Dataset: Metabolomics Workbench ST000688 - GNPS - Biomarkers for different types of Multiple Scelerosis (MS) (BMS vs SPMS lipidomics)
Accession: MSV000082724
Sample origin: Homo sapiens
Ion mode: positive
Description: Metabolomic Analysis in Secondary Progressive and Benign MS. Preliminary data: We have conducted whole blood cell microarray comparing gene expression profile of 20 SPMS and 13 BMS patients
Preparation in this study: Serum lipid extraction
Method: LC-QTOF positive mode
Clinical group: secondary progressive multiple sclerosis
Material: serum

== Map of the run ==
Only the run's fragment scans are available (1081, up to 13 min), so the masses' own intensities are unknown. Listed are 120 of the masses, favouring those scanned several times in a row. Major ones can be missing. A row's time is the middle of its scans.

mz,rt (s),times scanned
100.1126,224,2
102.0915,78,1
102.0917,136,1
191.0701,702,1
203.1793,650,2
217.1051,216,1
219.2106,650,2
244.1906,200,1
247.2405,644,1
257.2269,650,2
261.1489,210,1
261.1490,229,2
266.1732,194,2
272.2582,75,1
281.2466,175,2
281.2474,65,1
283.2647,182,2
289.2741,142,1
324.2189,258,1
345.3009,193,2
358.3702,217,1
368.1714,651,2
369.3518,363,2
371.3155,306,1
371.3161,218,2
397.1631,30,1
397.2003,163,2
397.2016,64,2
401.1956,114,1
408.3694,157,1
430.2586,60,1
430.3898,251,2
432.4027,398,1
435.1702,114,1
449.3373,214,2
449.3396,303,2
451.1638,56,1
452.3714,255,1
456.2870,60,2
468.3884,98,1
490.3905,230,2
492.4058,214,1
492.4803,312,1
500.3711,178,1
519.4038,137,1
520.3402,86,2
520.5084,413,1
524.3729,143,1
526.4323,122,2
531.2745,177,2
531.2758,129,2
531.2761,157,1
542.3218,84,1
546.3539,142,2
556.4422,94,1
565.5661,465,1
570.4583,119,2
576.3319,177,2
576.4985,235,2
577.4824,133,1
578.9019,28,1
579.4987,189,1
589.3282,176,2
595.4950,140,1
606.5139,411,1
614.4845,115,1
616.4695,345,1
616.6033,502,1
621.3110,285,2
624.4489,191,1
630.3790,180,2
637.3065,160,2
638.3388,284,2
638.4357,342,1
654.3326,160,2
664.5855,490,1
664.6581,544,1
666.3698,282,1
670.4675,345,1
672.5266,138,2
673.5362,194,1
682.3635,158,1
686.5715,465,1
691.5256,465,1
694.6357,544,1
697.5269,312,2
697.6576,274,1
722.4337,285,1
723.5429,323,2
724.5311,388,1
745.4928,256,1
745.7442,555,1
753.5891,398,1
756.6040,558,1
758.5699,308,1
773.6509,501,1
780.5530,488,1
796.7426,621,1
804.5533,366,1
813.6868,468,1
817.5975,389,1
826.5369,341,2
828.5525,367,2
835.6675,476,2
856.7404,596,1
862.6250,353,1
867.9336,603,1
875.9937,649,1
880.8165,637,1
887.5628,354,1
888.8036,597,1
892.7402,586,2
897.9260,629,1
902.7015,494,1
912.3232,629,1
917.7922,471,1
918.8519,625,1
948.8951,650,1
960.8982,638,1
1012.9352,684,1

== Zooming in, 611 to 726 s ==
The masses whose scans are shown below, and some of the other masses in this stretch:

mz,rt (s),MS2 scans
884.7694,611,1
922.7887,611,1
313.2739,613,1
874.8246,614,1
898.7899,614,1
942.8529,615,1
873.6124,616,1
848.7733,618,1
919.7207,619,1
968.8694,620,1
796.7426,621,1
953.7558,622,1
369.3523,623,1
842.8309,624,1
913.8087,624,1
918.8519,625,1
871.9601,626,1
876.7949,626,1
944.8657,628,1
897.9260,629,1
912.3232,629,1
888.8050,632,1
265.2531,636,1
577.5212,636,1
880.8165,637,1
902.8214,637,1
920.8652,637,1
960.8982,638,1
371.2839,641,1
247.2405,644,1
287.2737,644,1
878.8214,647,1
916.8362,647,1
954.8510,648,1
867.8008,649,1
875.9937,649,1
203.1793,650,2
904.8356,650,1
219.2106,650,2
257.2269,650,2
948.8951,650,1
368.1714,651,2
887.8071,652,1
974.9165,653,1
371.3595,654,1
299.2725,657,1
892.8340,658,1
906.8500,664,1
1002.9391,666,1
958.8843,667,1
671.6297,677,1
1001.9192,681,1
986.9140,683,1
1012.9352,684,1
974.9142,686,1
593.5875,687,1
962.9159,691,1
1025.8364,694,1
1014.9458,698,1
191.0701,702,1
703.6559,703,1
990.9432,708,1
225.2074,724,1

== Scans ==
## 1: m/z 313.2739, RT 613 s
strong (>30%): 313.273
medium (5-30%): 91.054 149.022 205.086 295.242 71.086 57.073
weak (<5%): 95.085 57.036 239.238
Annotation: Tentatively the lipid MG 16:0 (C19H38O4, [M+H-H2O]+).

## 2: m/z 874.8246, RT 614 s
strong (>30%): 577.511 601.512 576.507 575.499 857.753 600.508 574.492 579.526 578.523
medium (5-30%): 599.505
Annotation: Best ion formula, uncertain: C56H108NO5+.
Annotated peaks: 575.499 C37H67O4+

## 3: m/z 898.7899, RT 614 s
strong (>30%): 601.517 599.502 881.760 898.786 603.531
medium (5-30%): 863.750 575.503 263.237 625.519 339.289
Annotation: Level 3: TG 54:5 | C57H100O6 | [M+NH4]+.
Annotated peaks: 263.237 C18H31O+ | 339.289 C21H39O3+ | 575.503 C37H67O4+ | 599.502 C39H67O4+ | 601.517 C39H69O4+ | 603.531 C39H71O4+ | 625.519 C41H69O4+ | 863.750 C57H99O5+ loss of H2O + NH3 | 881.760 C57H101O6+ loss of NH3 | 898.786 C57H104NO6+ (precursor)

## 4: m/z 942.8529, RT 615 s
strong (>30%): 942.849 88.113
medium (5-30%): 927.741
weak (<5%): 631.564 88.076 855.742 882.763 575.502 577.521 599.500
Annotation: Best ion formula, uncertain: C60H112NO6+.
Annotated peaks: 631.564 C41H75O4+ | 942.849 C60H112NO6+ (precursor)

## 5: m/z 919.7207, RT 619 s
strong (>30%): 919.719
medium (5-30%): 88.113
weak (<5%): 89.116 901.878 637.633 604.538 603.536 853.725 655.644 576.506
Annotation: Comes out with scan 3, and the two masses fit one molecule, C57H100O6, as [M+NH4]+ there and [M+K]+ here. So this ion is probably C57H100KO6+.

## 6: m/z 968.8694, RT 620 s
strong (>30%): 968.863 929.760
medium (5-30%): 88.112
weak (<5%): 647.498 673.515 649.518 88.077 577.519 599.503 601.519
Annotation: Best ion formula, uncertain: C62H114NO6+. This scan alone may not settle the call.

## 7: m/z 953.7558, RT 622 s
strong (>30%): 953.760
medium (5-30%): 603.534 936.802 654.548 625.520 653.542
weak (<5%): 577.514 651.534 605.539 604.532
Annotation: Best ion formula, uncertain: C63H101O6+.

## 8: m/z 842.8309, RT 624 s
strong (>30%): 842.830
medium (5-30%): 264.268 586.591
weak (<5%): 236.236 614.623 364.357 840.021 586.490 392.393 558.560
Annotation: Tentatively the lipid Cer 56:3;O2 (C56H107NO3, [M+H]+).
Annotated peaks: 236.236 C16H30N+ | 264.268 C18H34N+ | 364.357 C24H46NO+ | 558.560 C38H72NO+ | 586.591 C40H76NO+ | 614.623 C42H80NO+ | 842.830 C56H108NO3+ (precursor)

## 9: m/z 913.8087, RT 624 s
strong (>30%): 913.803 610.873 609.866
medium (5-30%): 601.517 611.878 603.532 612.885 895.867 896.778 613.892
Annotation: Best ion formula, uncertain: C58H106NO6+. What was isolated is the M+1 isotope of that ion.

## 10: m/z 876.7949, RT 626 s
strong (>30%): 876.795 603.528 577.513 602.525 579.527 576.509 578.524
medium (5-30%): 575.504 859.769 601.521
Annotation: Best ion formula, uncertain: C55H106NO6+. This scan alone may not settle the call.
Annotated peaks: 575.504 C37H67O4+ | 859.769 C55H103O6+ loss of NH3 | 876.795 C55H106NO6+ (precursor)

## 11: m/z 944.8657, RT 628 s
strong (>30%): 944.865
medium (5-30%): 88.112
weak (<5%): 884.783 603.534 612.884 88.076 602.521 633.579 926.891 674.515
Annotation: Best ion formula, uncertain: C60H114NO6+.
Annotated peaks: 603.534 C39H71O4+ | 944.865 C60H114NO6+ (precursor)

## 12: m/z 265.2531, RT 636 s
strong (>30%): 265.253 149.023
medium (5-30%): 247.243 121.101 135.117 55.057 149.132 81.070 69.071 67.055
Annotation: Ion formula C18H33O+; adduct and structure open.

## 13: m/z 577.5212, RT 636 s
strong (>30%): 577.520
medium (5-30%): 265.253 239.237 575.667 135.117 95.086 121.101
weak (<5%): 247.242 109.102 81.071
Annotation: Best ion formula, uncertain: C37H69O4+.
Annotated peaks: 81.071 C6H9+ | 95.086 C7H11+ | 109.102 C8H13+ | 121.101 C9H13+ | 135.117 C10H15+ | 239.237 C16H31O+ | 247.242 C18H31+ | 265.253 C18H33O+ | 577.520 C37H69O4+ (precursor)

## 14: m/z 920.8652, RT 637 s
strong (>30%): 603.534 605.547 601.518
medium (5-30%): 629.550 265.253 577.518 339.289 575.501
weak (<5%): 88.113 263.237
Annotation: Best ion formula, uncertain: C58H114NO6+.

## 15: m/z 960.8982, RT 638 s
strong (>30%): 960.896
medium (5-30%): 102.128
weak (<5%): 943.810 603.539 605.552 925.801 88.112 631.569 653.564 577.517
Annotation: Best ion formula, uncertain: C61H118NO6+. This scan alone may not settle the call.
Annotated peaks: 577.517 C37H69O4+ | 603.539 C39H71O4+ | 605.552 C39H73O4+ | 631.569 C41H75O4+ | 960.896 C61H118NO6+ (precursor)

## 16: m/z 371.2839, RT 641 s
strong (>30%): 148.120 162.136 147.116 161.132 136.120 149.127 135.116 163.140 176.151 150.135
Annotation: Formula: undetermined. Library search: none.

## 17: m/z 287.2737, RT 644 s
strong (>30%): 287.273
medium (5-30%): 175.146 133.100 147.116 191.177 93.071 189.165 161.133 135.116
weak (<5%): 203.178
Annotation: Ion formula C21H35+; adduct and structure open.
Annotated peaks: 93.071 C7H9+ | 133.100 C10H13+ | 135.116 C10H15+ | 147.116 C11H15+ | 161.133 C12H17+ | 189.165 C14H21+ loss of C7H14 | 203.178 C15H23+ loss of C6H12 | 287.273 C21H35+ (precursor)

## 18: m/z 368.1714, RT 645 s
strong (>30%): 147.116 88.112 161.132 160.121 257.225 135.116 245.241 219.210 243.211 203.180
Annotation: Fragments with one fitting formula: 88.112 C5H14N+. Formula: undetermined. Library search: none.

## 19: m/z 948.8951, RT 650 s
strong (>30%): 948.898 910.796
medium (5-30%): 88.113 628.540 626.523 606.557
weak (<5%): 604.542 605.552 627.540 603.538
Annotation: Best ion formula, uncertain: C60H118NO6+.

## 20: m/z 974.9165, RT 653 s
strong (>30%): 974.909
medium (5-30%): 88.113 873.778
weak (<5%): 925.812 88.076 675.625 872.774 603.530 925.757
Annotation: Best ion formula, uncertain: C62H120NO6+.
Annotated peaks: 603.530 C39H71O4+ | 675.625 C44H83O4+ | 974.909 C62H120NO6+ (precursor)

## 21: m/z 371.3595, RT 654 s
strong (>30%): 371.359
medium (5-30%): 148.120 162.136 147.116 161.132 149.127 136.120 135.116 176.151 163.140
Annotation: Best ion formula, uncertain: C27H45+. What was isolated is the M+2 isotope of that ion.

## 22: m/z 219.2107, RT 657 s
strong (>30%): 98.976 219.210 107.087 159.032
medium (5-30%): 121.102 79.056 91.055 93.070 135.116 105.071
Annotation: Best ion formula, uncertain: C16H27+.
Annotated peaks: 79.056 C6H7+ | 91.055 C7H7+ | 93.070 C7H9+ | 105.071 C8H9+ | 107.087 C8H11+ | 121.102 C9H13+ loss of C7H14 | 135.116 C10H15+ loss of C6H12 | 219.210 C16H27+ (precursor)

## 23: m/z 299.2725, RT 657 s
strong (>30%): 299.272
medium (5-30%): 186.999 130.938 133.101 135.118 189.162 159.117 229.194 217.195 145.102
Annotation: Best ion formula, uncertain: C22H35+. This scan alone may not settle the call.
Annotated peaks: 133.101 C10H13+ | 145.102 C11H13+ | 159.117 C12H15+ | 217.195 C16H25+ loss of C6H10 | 229.194 C17H25+ loss of C5H10 | 299.272 C22H35+ (precursor)

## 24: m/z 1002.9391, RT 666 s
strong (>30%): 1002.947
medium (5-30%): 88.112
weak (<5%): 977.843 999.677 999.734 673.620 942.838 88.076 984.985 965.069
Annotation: Fragments with one fitting formula: 88.112 C5H14N+, 88.076 C4H10NO+. Formula: undetermined. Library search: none.

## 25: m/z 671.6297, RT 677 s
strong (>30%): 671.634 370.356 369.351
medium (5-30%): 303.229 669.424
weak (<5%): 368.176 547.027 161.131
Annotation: Ranked ion formulas (unconfirmed): C40H83N2O5+ 0.70. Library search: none.

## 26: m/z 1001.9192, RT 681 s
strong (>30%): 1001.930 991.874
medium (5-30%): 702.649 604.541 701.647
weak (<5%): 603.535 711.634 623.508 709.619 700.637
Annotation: Ion formula C63H121N2O6+; adduct and structure open. Another ion of the same compound would help confirm this.

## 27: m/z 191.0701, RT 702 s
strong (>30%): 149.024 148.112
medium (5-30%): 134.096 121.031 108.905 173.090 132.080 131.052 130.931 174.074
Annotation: Precursor loses C3H6 to 149.024. Formula: undetermined. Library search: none.

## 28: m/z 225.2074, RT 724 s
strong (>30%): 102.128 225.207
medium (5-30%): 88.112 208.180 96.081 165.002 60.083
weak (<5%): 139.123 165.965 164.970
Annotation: Best ion formula, uncertain: C12H25N4+. This spectrum alone may not be enough to confirm it.
Annotated peaks: 88.112 C5H14N+ | 96.081 C6H10N+ | 102.128 C6H16N+ | 139.123 C8H15N2+ loss of C4H10N2 | 208.180 C12H22N3+ loss of NH3 | 225.207 C12H25N4+ (precursor)
Ranked candidates for C12H24N4 [M+H]+: CC1CC2NC(C)NC3NC(C)CC(N1)C23 (0.10) | 5,12-dimethyl-1,4,8,11-tetrazacyclotetradeca-4,11-diene, CC1=NCCNCCC(C)=NCCNCC1 (0.08) | CC1CC2NC(C)CC3NC(C)CC(N1)N32 (0.03) | something else (0.79)

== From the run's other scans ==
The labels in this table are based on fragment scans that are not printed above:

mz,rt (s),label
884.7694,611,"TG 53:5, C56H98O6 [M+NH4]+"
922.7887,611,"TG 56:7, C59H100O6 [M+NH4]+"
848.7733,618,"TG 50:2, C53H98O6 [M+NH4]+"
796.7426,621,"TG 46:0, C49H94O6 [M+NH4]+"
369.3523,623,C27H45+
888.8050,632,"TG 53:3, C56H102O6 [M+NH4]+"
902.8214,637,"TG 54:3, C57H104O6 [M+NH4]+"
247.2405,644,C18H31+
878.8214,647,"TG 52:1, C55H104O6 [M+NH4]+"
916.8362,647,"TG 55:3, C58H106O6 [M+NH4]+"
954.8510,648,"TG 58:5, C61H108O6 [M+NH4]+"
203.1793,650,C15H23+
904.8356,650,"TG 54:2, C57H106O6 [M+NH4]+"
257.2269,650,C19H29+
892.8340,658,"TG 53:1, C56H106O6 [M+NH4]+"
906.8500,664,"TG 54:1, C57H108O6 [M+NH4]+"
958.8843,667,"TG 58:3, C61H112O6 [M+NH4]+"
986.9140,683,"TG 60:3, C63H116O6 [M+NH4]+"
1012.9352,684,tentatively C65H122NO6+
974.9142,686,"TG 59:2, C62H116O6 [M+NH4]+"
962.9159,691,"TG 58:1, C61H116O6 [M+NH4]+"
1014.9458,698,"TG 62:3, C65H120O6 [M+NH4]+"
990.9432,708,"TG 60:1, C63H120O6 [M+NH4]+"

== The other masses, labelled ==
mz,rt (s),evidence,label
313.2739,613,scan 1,"tentatively MG 16:0, C19H38O4 [M+H-H2O]+"
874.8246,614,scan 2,tentatively C56H108NO5+
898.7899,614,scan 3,"TG 54:5, C57H100O6 [M+NH4]+"
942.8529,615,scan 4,tentatively C60H112NO6+
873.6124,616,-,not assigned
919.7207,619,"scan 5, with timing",probably [M+K]+ of the molecule that gives 898.7899 (TG 54:5)
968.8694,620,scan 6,tentatively C62H114NO6+
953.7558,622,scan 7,tentatively C63H101O6+
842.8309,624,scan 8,"tentatively Cer 56:3;O2, C56H107NO3 [M+H]+"
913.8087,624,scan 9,perhaps an isotope peak of C58H106NO6+
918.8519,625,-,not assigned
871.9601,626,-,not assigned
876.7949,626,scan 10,tentatively C55H106NO6+
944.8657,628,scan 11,tentatively C60H114NO6+
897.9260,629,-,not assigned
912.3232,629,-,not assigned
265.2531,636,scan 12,probably C18H33O+
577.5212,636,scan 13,tentatively C37H69O4+
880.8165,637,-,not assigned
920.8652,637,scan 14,tentatively C58H114NO6+
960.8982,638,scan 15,tentatively C61H118NO6+
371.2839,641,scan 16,not assigned
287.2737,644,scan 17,C21H35+
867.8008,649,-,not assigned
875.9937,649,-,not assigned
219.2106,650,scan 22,tentatively C16H27+
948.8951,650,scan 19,tentatively C60H118NO6+
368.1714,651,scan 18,not assigned
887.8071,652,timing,probably [M+H]+ of the molecule that gives 904.8356 (TG 54:2)
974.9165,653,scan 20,tentatively C62H120NO6+
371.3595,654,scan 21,perhaps an isotope peak of C27H45+
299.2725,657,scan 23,tentatively C22H35+
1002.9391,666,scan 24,not assigned
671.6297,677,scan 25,not assigned
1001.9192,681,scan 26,probably C63H121N2O6+
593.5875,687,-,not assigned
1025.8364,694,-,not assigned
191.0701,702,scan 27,not assigned
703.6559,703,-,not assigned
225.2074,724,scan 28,tentatively C12H25N4+

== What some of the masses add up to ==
- At 614 s, 2 masses probably come from one molecule, TG 54:5 (C57H100O6): 898.7899 [M+NH4]+ and 919.7207 [M+K]+.
- At 650 s, 2 masses probably come from one molecule, TG 54:2 (C57H106O6): 904.8356 [M+NH4]+ and 887.8071 [M+H]+.